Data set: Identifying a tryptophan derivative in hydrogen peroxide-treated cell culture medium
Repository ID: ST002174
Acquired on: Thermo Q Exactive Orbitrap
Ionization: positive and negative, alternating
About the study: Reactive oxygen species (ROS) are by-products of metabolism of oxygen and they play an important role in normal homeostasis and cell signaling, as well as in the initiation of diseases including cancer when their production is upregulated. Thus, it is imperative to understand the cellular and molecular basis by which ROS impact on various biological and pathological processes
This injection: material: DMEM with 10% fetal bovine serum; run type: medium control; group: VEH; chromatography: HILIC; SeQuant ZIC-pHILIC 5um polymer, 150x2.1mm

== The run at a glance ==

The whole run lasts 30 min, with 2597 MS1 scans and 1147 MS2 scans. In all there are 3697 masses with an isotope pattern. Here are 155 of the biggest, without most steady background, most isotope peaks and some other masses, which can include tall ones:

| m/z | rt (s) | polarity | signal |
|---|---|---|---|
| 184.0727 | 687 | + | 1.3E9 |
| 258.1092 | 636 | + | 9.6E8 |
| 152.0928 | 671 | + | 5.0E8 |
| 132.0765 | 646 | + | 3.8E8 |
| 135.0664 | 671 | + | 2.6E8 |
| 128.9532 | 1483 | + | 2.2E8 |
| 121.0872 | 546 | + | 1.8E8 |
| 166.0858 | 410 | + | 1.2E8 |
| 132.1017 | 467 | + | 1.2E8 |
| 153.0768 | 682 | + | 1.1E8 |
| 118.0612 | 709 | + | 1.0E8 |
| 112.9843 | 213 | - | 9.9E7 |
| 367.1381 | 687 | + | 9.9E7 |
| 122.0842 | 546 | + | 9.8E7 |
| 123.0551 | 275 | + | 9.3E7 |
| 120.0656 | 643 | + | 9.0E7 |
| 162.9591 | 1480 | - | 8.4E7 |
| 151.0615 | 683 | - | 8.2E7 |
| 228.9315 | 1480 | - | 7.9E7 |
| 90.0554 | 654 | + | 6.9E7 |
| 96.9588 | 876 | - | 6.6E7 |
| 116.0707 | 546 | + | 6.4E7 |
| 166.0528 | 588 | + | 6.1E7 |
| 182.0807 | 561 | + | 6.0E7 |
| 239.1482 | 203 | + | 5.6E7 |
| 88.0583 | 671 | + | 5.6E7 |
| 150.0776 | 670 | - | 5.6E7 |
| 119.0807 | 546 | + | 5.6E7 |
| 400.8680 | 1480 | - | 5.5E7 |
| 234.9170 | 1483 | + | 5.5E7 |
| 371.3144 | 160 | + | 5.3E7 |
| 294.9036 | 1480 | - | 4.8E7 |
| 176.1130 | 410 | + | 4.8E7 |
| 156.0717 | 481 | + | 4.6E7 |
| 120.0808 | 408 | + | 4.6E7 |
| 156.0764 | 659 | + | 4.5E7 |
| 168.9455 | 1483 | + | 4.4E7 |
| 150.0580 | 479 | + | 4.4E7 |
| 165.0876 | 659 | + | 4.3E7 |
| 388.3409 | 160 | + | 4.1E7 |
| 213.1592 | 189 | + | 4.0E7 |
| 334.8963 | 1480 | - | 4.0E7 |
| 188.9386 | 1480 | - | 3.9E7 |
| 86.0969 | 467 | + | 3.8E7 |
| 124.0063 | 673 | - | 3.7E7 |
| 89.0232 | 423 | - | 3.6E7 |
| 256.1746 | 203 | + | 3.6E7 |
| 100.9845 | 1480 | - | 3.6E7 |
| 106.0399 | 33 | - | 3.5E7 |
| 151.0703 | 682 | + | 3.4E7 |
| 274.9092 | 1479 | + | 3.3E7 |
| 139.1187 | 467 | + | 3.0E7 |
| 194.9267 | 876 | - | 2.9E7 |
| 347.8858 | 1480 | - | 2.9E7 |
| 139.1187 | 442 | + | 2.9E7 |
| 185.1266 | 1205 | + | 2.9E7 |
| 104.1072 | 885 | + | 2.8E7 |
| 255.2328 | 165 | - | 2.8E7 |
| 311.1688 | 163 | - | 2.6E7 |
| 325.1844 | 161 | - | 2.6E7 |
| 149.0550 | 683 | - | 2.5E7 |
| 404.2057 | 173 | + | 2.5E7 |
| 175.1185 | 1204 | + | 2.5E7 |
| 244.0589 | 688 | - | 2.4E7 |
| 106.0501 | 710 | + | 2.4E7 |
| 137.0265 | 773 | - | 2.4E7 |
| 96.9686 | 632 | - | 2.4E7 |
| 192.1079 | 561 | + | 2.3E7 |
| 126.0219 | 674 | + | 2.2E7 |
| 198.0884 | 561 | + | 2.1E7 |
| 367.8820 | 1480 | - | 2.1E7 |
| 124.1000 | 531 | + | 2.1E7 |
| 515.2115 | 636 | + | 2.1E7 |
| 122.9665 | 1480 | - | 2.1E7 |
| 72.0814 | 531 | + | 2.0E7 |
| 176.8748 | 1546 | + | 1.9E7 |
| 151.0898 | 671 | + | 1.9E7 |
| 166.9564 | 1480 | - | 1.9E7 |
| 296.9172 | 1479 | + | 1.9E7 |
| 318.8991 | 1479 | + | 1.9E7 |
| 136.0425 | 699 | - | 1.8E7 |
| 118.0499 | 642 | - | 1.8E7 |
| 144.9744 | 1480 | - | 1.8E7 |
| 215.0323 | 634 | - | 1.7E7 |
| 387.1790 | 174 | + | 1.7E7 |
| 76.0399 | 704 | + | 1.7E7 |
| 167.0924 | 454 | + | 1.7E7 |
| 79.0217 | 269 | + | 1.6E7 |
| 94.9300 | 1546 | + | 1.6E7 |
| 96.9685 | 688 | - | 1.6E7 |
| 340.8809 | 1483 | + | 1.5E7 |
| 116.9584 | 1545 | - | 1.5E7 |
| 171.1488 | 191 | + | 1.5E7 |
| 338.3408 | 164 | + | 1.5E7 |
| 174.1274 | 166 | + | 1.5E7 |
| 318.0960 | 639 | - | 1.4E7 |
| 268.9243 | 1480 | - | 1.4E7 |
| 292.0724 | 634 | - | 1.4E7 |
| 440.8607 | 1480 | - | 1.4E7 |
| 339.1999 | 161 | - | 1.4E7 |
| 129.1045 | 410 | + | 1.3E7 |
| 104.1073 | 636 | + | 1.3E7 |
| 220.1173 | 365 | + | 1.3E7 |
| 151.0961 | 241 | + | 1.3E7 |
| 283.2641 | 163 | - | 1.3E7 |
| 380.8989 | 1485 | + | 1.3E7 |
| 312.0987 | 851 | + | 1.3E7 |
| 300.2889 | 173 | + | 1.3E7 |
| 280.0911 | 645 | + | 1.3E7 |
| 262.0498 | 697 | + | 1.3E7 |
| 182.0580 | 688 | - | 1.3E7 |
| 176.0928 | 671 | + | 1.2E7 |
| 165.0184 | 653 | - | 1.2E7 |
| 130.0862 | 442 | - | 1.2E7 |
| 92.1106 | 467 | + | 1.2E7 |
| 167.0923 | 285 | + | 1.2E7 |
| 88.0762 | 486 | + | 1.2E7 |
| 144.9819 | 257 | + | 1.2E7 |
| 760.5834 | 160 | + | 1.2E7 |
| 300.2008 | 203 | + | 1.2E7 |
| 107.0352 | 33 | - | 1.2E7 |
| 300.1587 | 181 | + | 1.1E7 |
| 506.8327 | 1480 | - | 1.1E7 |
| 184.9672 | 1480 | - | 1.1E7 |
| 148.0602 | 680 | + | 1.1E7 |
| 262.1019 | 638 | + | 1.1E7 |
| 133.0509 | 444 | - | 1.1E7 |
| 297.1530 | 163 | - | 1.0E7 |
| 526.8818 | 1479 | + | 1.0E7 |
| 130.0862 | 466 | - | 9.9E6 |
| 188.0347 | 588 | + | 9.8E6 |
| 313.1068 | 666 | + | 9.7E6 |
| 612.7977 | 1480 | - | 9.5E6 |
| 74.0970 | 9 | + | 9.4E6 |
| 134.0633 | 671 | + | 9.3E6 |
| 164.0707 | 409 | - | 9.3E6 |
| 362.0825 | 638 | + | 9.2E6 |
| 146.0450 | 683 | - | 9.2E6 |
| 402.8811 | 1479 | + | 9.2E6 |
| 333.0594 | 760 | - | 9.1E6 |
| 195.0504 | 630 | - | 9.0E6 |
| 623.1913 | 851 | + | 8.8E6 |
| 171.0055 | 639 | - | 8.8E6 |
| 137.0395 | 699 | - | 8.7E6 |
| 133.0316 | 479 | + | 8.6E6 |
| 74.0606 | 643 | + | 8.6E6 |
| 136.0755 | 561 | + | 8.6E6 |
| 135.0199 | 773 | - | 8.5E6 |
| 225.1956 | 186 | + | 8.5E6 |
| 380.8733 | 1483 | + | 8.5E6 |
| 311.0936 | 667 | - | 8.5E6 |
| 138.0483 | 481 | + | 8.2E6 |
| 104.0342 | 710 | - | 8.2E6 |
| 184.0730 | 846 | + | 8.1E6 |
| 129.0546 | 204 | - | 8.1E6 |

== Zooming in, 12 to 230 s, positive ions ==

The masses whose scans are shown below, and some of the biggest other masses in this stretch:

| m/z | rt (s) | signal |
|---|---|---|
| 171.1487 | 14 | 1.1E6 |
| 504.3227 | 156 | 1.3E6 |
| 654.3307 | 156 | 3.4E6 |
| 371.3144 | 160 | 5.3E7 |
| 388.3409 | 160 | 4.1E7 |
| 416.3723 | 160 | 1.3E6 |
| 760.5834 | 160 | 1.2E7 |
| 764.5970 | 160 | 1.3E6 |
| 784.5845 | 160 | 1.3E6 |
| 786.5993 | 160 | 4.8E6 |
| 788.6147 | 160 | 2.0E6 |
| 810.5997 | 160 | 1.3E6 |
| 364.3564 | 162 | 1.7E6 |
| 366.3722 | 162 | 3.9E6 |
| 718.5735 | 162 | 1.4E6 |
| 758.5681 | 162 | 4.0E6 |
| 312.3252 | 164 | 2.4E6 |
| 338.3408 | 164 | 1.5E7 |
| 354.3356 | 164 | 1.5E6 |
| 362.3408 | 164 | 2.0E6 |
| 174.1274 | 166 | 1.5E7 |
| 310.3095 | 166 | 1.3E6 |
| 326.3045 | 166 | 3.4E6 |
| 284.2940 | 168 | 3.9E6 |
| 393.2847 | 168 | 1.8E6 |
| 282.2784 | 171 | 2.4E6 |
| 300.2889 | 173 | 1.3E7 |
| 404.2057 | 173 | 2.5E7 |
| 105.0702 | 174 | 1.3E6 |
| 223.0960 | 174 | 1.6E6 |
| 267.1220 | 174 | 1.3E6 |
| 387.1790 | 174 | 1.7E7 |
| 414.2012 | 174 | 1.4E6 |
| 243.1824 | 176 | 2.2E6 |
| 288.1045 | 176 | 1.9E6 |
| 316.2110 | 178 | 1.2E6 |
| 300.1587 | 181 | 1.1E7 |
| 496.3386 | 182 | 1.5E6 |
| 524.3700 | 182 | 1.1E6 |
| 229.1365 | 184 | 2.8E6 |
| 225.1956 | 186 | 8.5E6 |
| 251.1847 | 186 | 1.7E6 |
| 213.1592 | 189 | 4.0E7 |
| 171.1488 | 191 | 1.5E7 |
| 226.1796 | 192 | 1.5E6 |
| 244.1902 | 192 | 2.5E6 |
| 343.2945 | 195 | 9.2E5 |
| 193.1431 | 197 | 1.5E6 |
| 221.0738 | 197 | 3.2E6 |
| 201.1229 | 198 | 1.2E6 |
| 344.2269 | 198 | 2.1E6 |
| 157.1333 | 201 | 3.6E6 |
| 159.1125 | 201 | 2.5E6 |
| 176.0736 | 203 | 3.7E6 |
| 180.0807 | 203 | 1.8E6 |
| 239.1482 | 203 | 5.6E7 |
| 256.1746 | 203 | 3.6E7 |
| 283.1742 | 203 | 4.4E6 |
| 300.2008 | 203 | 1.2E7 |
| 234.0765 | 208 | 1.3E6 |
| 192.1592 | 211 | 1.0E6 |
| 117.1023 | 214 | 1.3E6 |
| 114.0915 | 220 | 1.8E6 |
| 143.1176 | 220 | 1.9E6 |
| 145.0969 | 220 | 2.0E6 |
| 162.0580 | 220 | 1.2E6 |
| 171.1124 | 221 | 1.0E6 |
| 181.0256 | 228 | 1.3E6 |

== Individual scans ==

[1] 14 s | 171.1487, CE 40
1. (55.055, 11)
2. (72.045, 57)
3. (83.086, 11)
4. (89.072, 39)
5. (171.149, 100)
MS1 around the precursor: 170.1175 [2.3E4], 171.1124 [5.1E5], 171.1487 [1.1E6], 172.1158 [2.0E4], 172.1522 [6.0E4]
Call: Likely formula C9H18N2O ([M+H]+, ion C9H19N2O+). Estimated probability 0.90.
Peaks:
  m/z 55.055 C4H7+
  m/z 72.045 C3H6NO+ (loss of C6H13N)
  m/z 83.086 C6H11+ (loss of C3H8N2O)
  m/z 89.072 C3H9N2O+ (loss of C6H10)
  m/z 171.149 precursor
Ranked candidates for C9H18N2O [M+H]+:
  3-Cyclohexyl-1,1-dimethylurea, CN(C)C(=O)NC1CCCCC1: 14%
  not listed: 86%

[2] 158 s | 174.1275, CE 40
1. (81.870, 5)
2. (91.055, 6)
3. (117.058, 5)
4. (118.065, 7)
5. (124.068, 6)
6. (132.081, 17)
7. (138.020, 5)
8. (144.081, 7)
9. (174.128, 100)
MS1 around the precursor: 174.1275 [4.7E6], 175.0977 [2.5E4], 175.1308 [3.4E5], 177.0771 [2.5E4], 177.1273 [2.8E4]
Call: Likely formula C12H15N ([M+H]+, ion C12H16N+). Estimated probability 0.95.
Peaks:
  m/z 91.055 C7H7+ (loss of C5H9N)
  m/z 117.058 C8H7N+•
  m/z 118.065 C8H8N+ (loss of C4H8)
  m/z 132.081 C9H10N+ (loss of C3H6)
  m/z 144.081 C10H10N+ (loss of C2H6)
  m/z 174.128 precursor
Ranked candidates for C12H15N [M+H]+:
  2,2,4-Trimethyl-1,2-dihydroquinoline, CC1=CC(C)(C)Nc2ccccc21: 42%
  not listed: 58%

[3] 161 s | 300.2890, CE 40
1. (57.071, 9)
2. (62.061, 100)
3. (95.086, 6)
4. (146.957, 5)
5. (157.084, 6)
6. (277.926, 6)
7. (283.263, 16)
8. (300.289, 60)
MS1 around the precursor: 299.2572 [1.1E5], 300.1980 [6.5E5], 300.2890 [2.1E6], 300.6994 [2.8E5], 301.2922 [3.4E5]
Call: Lipid: NAE 16:0 (C18H37NO2, [M+H]+).
Peaks:
  m/z 57.071 C4H9+
  m/z 62.061 C2H8NO+
  m/z 95.086 C7H11+
  m/z 300.289 precursor

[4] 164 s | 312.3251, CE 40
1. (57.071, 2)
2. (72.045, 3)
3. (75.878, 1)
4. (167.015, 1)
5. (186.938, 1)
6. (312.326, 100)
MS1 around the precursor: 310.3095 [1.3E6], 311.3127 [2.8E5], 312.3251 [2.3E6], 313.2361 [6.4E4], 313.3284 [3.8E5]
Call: Ion formula C20H42NO+; adduct and structure open. Estimated probability 0.97.
Peaks:
  m/z 57.071 C4H9+
  m/z 72.045 C3H6NO+
  m/z 312.326 precursor

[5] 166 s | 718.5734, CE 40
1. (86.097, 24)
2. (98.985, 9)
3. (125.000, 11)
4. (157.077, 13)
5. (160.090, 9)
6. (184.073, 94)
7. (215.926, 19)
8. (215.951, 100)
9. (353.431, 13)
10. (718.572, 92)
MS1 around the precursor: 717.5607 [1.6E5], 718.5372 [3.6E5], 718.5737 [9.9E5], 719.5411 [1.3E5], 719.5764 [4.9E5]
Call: [M+H]+ of PC O-32:1, C40H80NO7P (rule-based lipid annotation).
Peaks:
  m/z 86.097 C5H12N+
  m/z 98.985 H4O4P+
  m/z 125.000 C2H6O4P+
  m/z 184.073 C5H15NO4P+
  m/z 718.572 precursor

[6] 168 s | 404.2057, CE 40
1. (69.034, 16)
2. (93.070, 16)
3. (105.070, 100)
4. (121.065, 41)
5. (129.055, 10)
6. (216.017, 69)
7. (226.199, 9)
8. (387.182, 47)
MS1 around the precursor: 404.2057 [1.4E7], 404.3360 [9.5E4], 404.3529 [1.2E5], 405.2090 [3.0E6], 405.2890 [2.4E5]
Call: Likely formula C22H26O6 ([M+NH4]+, ion C22H30NO6+). Estimated probability 0.90.
Peaks:
  m/z 69.034 C4H5O+
  m/z 93.070 C7H9+
  m/z 105.070 C8H9+
  m/z 121.065 C8H9O+
  m/z 129.055 C6H9O3+
  m/z 387.182 C22H27O6+ (loss of NH3)
Ranked candidates for C22H26O6 [M+NH4]+:
  Cc1ccc(C2OC3COC(c4ccc(C)cc4)OC3C(C(O)CO)O2)cc1: 35%
  Cc1ccc(C2OCC(C3OC(c4ccc(C)cc4)OC3C(O)CO)O2)cc1: 5%
  Cc1ccc(C2OCC(C(O)C(O)C3COC(c4ccc(C)cc4)O3)O2)cc1: 4%
  CC1(c2ccccc2)OC2COC(C)(c3ccccc3)OC2C(C(O)CO)O1: 4%
  not listed: 52%

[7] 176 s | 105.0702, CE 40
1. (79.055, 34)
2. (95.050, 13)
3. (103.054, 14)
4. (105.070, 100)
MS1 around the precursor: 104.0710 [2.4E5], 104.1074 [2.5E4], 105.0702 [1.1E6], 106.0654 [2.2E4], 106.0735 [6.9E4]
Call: Appears at about the same time as scan 6, whose fragments include this mass, so it may be a piece formed before the scan. Without that clue: Ion formula C8H9+; adduct and structure open. Estimated probability 1.00.
Peaks:
  m/z 79.055 C6H7+ (loss of C2H2)
  m/z 105.070 precursor

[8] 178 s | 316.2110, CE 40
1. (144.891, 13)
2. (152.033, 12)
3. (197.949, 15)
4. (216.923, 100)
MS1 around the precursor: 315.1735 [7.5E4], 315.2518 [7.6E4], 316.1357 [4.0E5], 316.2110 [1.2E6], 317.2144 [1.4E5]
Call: Ion formula probably C16H30NO5+. Some main peaks are unassigned, so the spectrum may be mixed.

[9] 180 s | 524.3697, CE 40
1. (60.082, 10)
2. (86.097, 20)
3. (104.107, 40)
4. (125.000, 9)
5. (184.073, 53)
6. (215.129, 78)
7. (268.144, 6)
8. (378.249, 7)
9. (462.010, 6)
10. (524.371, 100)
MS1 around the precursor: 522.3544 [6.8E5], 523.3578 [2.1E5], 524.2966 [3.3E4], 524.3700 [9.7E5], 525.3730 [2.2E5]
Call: Level 3: LPC 18:0 | C26H54NO7P | [M+H]+. The spectrum gives chain length, not branching or attachment site.
Peaks:
  m/z 60.082 C3H10N+
  m/z 86.097 C5H12N+
  m/z 104.107 C5H14NO+
  m/z 125.000 C2H6O4P+
  m/z 215.129 C11H19O4+
  m/z 524.371 precursor

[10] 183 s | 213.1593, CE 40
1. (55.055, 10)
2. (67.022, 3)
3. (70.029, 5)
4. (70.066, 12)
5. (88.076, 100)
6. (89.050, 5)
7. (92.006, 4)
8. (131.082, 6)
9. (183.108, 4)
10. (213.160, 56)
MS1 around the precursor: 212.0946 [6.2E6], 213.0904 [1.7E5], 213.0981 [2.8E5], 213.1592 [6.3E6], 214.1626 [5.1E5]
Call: Ion formula C11H21N2O2+; adduct and structure open. Estimated probability 1.00. Class: Oxazinanes.
Peaks:
  m/z 55.055 C4H7+
  m/z 70.029 C3H4NO+
  m/z 70.066 C4H8N+
  m/z 88.076 C4H10NO+
  m/z 131.082 C5H11N2O2+ (loss of C6H10)
  m/z 213.160 precursor

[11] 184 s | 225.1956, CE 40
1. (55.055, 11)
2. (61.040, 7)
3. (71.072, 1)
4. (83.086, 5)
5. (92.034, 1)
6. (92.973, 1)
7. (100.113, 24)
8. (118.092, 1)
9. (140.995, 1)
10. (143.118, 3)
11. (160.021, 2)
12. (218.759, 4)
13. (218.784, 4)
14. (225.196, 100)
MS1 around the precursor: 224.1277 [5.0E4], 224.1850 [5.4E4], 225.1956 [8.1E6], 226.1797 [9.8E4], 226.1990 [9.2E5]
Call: Dicyclohexylurea, O=C(NC1CCCCC1)NC1CCCCC1; C13H24N2O, [M+H]+. No standard was run. Estimated probability 0.96. Class: Organic carbonic acids and derivatives.
Peaks:
  m/z 55.055 C4H7+
  m/z 83.086 C6H11+ from *C1CCCCC1
  m/z 100.113 C6H14N+ from *NC1CCCCC1
  m/z 143.118 C7H15N2O+ from *NC(=O)NC1CCCCC1
  m/z 225.196 precursor
Ranked candidates for C13H24N2O [M+H]+:
  Dicyclohexylurea, O=C(NC1CCCCC1)NC1CCCCC1: 96%
  not listed: 4%

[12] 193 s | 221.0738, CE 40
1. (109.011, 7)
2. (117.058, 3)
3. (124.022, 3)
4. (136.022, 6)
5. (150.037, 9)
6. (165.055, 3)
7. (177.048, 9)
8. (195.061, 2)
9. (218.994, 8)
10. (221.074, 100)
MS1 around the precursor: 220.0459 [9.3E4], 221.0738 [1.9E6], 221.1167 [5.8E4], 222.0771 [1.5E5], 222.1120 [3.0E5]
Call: [M+H]+ of C11H12N2OS; best candidate, uncertain: 2-(4-Morpholinyl)benzothiazole, c1ccc2sc(N3CCOCC3)nc2c1. Estimated probability 0.53. Class: Benzothiazoles.
Peaks:
  m/z 109.011 C6H5S+
  m/z 117.058 C8H7N+•
  m/z 124.022 C6H6NS+ (loss of C5H7NO)
  m/z 136.022 C7H6NS+ (loss of C4H7NO)
  m/z 150.037 C8H8NS+ (loss of C3H5NO)
  m/z 177.048 C9H9N2S+ (loss of C2H4O)
  m/z 221.074 precursor
Ranked candidates for C11H12N2OS [M+H]+:
  2-(4-Morpholinyl)benzothiazole, c1ccc2sc(N3CCOCC3)nc2c1: 53%
  not listed: 47%

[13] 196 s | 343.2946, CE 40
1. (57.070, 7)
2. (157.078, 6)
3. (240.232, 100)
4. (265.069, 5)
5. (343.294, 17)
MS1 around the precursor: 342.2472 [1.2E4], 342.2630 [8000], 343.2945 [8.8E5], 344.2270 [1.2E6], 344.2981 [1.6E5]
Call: Ion formula C19H39N2O3+; adduct and structure open. Estimated probability 1.00. Class: Carboxylic acids and derivatives.
Peaks:
  m/z 57.070 C4H9+
  m/z 240.232 C15H30NO+
  m/z 343.294 precursor

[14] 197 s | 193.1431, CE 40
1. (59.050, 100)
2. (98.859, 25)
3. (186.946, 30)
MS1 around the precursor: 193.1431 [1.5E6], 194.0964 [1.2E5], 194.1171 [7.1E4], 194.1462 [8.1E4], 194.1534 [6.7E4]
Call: Ion formula C9H21O4+; adduct and structure open. Estimated probability 0.91.
Peaks:
  m/z 59.050 C3H7O+

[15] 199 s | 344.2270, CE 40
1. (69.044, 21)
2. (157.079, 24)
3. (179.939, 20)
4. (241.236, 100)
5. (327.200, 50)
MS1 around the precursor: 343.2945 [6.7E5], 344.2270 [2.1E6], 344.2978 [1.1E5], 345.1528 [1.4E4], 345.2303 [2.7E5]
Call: Ion formula probably C14H34NO8+. A better scan would help confirm this.

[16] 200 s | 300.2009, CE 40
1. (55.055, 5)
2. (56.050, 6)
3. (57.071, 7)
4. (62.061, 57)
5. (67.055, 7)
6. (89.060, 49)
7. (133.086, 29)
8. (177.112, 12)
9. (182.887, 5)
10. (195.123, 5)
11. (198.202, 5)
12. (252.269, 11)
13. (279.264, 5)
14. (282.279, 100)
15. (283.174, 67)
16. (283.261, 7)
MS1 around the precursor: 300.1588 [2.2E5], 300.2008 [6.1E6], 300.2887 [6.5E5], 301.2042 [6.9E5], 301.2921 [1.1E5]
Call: Ion formula C12H30NO7+; adduct and structure open. Another ion of the same compound would help confirm this.

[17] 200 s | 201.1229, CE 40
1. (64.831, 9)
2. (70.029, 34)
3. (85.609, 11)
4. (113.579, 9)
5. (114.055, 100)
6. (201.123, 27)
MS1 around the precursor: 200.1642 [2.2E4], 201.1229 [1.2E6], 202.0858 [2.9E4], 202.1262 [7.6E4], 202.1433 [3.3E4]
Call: [M+H]+ of C9H16N2O3, probably dimorpholin-4-ylmethanone, O=C(N1CCOCC1)N1CCOCC1. Estimated probability 0.72. Class: Oxazinanes.
Peaks:
  m/z 70.029 C3H4NO+
  m/z 114.055 C5H8NO2+ from *C(=O)N1CCOCC1
  m/z 201.123 precursor
Ranked candidates for C9H16N2O3 [M+H]+:
  dimorpholin-4-ylmethanone, O=C(N1CCOCC1)N1CCOCC1: 72%
  not listed: 28%

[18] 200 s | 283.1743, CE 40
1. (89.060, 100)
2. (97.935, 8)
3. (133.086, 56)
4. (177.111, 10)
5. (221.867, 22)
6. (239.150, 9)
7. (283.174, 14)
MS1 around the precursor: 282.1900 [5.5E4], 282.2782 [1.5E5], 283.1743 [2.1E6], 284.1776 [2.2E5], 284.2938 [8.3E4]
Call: [M+H]+ of C12H26O7, probably Hexaethylene glycol, OCCOCCOCCOCCOCCOCCO. Estimated probability 0.82. Class: Organooxygen compounds.
Peaks:
  m/z 89.060 C4H9O2+ from *CCOCCO
  m/z 133.086 C6H13O3+ from *CCOCCOCCO
  m/z 239.150 C10H23O6+ (loss of C2H4O)
  m/z 283.174 precursor
Ranked candidates for C12H26O7 [M+H]+:
  Hexaethylene glycol, OCCOCCOCCOCCOCCOCCO: 82%
  not listed: 18%

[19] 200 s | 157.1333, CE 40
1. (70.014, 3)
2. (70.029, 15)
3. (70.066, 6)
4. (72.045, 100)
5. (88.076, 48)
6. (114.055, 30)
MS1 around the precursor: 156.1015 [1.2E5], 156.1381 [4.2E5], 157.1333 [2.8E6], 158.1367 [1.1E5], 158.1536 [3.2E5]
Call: Ion formula C8H17N2O+; adduct and structure open. Estimated probability 0.97.
Peaks:
  m/z 70.029 C3H4NO+ (loss of C5H13N)
  m/z 70.066 C4H8N+ (loss of C4H9NO)
  m/z 72.045 C3H6NO+ (loss of C5H11N)
  m/z 88.076 C4H10NO+ (loss of C4H7N)

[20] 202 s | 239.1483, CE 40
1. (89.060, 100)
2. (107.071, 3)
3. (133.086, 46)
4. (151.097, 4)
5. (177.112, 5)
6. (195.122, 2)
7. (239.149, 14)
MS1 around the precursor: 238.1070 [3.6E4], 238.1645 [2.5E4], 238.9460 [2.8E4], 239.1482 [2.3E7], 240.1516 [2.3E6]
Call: Ion formula C10H23O6+; adduct and structure open. Estimated probability 1.00. Class: Organooxygen compounds.
Peaks:
  m/z 89.060 C4H9O2+
  m/z 133.086 C6H13O3+
  m/z 151.097 C6H15O4+ (loss of C4H8O2)
  m/z 177.112 C8H17O4+ (loss of C2H6O2)
  m/z 239.149 precursor

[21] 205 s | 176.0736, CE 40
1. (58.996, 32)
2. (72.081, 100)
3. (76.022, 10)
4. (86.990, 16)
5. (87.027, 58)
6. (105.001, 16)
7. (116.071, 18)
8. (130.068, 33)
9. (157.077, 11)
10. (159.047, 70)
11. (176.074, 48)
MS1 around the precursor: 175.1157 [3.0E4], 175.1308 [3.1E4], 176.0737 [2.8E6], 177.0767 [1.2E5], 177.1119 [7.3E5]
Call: Likely formula C7H13NO2S ([M+H]+, ion C7H14NO2S+). Estimated probability 0.98. Class: Carboxylic acids and derivatives.
Peaks:
  m/z 58.996 C2H3S+
  m/z 72.081 C4H10N+
  m/z 76.022 C2H6NS+
  m/z 86.990 C3H3OS+ (loss of C4H11NO)
  m/z 87.027 C4H7S+ (loss of C3H7NO2)
  m/z 105.001 C3H5O2S+ (loss of C4H9N)
  m/z 116.071 C5H10NO2+ (loss of C2H4S)
  m/z 130.068 C6H12NS+ (loss of CH2O2)
  m/z 176.074 precursor
Ranked candidates for C7H13NO2S [M+H]+:
  2-propyl-1,3-thiazolidine-4-carboxylic acid, CCCC1NC(C(=O)O)CS1: 42%
  2-propan-2-yl-1,3-thiazolidine-4-carboxylic acid, CC(C)C1NC(C(=O)O)CS1: 15%
  not listed: 43%

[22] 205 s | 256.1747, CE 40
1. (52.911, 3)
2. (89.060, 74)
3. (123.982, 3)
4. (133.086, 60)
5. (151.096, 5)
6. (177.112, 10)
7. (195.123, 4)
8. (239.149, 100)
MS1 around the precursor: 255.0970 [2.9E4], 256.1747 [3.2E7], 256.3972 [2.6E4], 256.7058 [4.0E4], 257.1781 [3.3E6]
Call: Ion formula C10H26NO6+; adduct and structure open. Estimated probability 1.00. Class: Organooxygen compounds.
Peaks:
  m/z 89.060 C4H9O2+
  m/z 133.086 C6H13O3+
  m/z 151.096 C6H15O4+
  m/z 177.112 C8H17O4+
  m/z 195.123 C8H19O5+ (loss of C2H7NO)

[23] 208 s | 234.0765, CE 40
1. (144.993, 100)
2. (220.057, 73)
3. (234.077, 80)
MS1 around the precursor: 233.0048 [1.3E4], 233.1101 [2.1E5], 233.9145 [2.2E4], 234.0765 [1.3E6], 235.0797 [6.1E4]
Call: Ion formula probably C7H17NNaO4S+. Estimated probability 0.70. Class: Organic sulfonic acids and derivatives. A better scan would help confirm this.
Peaks:
  m/z 144.993 C3H6NaO3S+ (loss of C4H11NO)
  m/z 234.077 precursor
Ranked candidates for C7H17NO4S [M+Na]+:
  C[N+](C)(CCO)CCCS(=O)(=O)[O-]: 10%
  not listed: 90%

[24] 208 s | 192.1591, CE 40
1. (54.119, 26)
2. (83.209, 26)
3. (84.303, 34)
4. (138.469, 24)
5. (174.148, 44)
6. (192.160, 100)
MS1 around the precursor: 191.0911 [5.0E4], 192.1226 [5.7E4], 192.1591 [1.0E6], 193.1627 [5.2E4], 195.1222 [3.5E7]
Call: Ion formula C9H22NO3+; adduct and structure open. A better scan would help confirm this.

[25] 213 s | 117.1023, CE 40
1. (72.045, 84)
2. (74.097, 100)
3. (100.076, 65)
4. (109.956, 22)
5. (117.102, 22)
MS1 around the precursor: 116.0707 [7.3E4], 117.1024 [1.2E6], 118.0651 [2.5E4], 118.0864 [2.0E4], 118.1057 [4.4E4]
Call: [M+H]+ of C5H12N2O, probably 1,1-diethylurea, CCN(CC)C(N)=O. Estimated probability 0.75. Class: Organic carbonic acids and derivatives.
Peaks:
  m/z 72.045 C3H6NO+ (loss of C2H7N)
  m/z 74.097 C4H12N+ (loss of HNCO)
  m/z 100.076 C5H10NO+ (loss of NH3)
  m/z 117.102 precursor
Ranked candidates for C5H12N2O [M+H]+:
  1,1-diethylurea, CCN(CC)C(N)=O: 75%
  not listed: 25%

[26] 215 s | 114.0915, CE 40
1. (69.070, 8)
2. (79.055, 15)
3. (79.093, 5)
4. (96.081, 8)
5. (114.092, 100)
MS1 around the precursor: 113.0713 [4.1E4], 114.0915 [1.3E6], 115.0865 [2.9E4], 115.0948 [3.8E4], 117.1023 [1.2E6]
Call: Likely formula C6H11NO ([M+H]+, ion C6H12NO+). Estimated probability 0.77.
Peaks:
  m/z 69.070 C5H9+ (loss of CH3NO)
  m/z 79.055 C6H7+ (loss of H2O + NH3)
  m/z 96.081 C6H10N+ (loss of H2O)
  m/z 114.092 precursor
Ranked candidates:
  Caprolactam, OC1=NCCCCC1 as [M+H]+: 38%
  Aminocaproic acid, NCCCCCC(=O)O as [M+H-H2O]+: 10%
  Cyclohexanone oxime, ON=C1CCCCC1 as [M+H]+: 9%
  not listed: 43%

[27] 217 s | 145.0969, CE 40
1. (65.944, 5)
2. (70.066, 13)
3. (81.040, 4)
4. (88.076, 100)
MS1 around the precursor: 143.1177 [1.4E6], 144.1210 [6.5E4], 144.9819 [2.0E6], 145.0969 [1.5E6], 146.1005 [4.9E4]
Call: Likely formula C6H12N2O2 ([M+H]+, ion C6H13N2O2+). Estimated probability 0.99.
Peaks:
  m/z 70.066 C4H8N+ (loss of C2H5NO2)
  m/z 88.076 C4H10NO+ (loss of C2H3NO)

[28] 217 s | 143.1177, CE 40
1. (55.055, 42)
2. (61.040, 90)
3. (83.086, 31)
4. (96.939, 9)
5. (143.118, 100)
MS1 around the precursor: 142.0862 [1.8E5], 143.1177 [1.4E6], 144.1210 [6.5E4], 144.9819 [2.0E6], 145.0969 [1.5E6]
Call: Likely formula C7H14N2O ([M+H]+, ion C7H15N2O+). Estimated probability 0.88.
Peaks:
  m/z 55.055 C4H7+ (loss of C3H8N2O)
  m/z 83.086 C6H11+ (loss of CH4N2O)
  m/z 143.118 precursor
Ranked candidates for C7H14N2O [M+H]+:
  cyclohexylurea, NC(=O)NC1CCCCC1: 23%
  N-cyclohexyl-N-methylnitrous amide, CN(N=O)C1CCCCC1: 5%
  N-(cyclohexylamino)formamide, O=CNNC1CCCCC1: 3%
  not listed: 69%

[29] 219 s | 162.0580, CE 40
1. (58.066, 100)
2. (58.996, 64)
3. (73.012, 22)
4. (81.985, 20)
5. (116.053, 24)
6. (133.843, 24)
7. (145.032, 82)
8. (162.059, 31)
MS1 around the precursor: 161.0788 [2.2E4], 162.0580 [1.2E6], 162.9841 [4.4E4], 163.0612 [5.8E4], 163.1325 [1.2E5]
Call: Likely formula C6H11NO2S ([M+H]+, ion C6H12NO2S+). Estimated probability 0.94. Class: Carboxylic acids and derivatives.
Peaks:
  m/z 58.066 C3H8N+
  m/z 58.996 C2H3S+
  m/z 73.012 C3H5S+ (loss of C3H7NO2)
  m/z 116.053 C5H10NS+ (loss of CH2O2)
  m/z 145.032 C6H9O2S+ (loss of NH3)
  m/z 162.059 precursor
Ranked candidates for C6H11NO2S [M+H]+:
  CC1(C)NC(C(=O)O)CS1: 29%
  2-ethyl-1,3-thiazolidine-4-carboxylic acid, CCC1NC(C(=O)O)CS1: 24%
  6-methylthiomorpholine-3-carboxylic acid, CC1CNC(C(=O)O)CS1: 4%
  not listed: 43%

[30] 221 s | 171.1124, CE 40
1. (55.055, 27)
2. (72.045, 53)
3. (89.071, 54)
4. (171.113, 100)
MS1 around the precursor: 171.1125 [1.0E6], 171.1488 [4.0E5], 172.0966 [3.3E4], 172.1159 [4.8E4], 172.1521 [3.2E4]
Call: Ion formula C8H15N2O2+; adduct and structure open. Estimated probability 0.99.
Peaks:
  m/z 55.055 C4H7+
  m/z 72.045 C3H6NO+ (loss of C5H9NO)
  m/z 89.071 C3H9N2O+ (loss of C5H6O)
  m/z 171.113 precursor

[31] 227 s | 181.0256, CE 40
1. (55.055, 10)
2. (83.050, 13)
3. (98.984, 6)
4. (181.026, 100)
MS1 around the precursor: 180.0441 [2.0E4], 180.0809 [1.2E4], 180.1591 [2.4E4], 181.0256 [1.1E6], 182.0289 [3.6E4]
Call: Ion formula C5H10O5P+; adduct and structure open. Estimated probability 0.96.
Peaks:
  m/z 55.055 C4H7+
  m/z 83.050 C5H7O+ (loss of H3PO4)
  m/z 98.984 H4O4P+ (loss of C5H6O)
  m/z 181.026 precursor
Ranked candidates for C5H9O5P [M+H]+:
  O=P12OCC(CO)(CO1)CO2: 31%
  O=P1(O)OCC2(COC2)CO1 (in silico): 6%
  not listed: 63%

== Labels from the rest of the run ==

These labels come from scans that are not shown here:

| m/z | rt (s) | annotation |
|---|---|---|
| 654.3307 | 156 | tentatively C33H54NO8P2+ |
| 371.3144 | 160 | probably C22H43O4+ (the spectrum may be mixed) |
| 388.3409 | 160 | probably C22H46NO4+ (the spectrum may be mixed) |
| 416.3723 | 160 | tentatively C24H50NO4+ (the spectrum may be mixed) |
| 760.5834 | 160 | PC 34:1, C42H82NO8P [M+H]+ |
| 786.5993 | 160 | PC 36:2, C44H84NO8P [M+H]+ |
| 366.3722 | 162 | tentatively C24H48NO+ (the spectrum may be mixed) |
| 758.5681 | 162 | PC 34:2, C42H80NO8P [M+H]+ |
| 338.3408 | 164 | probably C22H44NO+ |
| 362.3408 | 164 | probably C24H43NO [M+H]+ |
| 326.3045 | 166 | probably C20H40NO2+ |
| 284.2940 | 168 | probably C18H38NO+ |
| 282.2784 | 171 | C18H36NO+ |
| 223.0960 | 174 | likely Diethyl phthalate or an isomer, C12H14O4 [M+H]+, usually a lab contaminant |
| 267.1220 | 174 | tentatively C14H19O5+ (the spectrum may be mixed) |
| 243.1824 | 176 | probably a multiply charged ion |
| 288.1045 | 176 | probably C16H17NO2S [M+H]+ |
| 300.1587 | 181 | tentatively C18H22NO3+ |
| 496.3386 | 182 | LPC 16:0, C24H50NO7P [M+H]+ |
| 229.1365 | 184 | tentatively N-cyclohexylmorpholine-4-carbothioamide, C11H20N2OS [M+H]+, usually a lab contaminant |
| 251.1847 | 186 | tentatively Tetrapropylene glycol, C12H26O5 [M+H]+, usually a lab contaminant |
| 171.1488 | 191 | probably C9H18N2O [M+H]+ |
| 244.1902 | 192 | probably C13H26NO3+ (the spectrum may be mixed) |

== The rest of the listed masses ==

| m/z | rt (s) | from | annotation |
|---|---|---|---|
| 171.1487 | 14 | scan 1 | probably C9H18N2O [M+H]+ |
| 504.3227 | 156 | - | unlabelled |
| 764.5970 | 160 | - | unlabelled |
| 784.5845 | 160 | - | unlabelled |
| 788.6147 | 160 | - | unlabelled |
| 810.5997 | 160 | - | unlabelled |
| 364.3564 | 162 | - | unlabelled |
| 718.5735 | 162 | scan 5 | PC O-32:1, C40H80NO7P [M+H]+ |
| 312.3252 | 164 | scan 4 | C20H42NO+ |
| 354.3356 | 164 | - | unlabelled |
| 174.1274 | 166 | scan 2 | probably C12H15N [M+H]+ |
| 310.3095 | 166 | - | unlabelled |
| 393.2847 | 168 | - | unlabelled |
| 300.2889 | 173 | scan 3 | NAE 16:0, C18H37NO2 [M+H]+ |
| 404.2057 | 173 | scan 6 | probably C22H26O6 [M+NH4]+ |
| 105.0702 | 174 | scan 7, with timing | C8H9+, probably an in-source fragment of the molecule that gives 404.2057 (C22H26O6) |
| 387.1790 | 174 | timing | probably [M+H]+ of the molecule that gives 404.2057 (C22H26O6) |
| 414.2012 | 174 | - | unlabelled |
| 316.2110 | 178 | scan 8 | tentatively C16H30NO5+ (the spectrum may be mixed) |
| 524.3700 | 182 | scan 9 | LPC 18:0, C26H54NO7P [M+H]+ |
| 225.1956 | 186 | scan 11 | Dicyclohexylurea, C13H24N2O [M+H]+, usually a lab contaminant |
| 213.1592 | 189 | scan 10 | C11H21N2O2+ |
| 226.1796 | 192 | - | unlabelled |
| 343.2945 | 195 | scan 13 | C19H39N2O3+ |
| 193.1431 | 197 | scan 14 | C9H21O4+ |
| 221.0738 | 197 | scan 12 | tentatively 2-(4-Morpholinyl)benzothiazole, C11H12N2OS [M+H]+, usually a lab contaminant |
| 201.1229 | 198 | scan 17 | likely dimorpholin-4-ylmethanone, C9H16N2O3 [M+H]+, usually a lab contaminant |
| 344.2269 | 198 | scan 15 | tentatively C14H34NO8+, in a PEG-type series, so probably a contaminant |
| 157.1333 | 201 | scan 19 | C8H17N2O+ |
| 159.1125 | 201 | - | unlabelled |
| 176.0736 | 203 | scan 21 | probably C7H13NO2S [M+H]+ |
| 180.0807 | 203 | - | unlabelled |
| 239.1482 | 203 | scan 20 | C10H23O6+ |
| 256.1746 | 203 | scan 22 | C10H26NO6+, in a PEG-type series, so probably a contaminant |
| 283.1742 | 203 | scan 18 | likely Hexaethylene glycol, C12H26O7 [M+H]+, usually a lab contaminant |
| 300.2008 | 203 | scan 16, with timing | probably [M+NH4]+ of the molecule that gives 283.1742 (likely Hexaethylene glycol), usually a lab contaminant |
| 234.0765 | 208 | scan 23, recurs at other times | tentatively C7H17NNaO4S+ (perhaps background, or a peak's tail) |
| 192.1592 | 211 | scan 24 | probably C9H22NO3+ |
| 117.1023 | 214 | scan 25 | likely 1,1-diethylurea, C5H12N2O [M+H]+, usually a lab contaminant |
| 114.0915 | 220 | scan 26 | probably C6H11NO [M+H]+ |
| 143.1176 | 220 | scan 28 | probably C7H14N2O [M+H]+ |
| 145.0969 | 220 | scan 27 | probably C6H12N2O2 [M+H]+ |
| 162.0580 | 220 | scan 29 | probably C6H11NO2S [M+H]+ |
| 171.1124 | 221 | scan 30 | C8H15N2O2+ |
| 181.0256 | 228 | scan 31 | C5H10O5P+ |

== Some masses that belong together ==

- At 173 s, 3 masses probably come from one molecule, C22H26O6: 404.2057 [M+NH4]+, 387.1790 [M+H]+ and 105.0702 fragment.
- At 203 s, 2 masses probably come from one molecule, likely Hexaethylene glycol (C12H26O7), usually a lab contaminant: 283.1742 [M+H]+ and 300.2008 [M+NH4]+.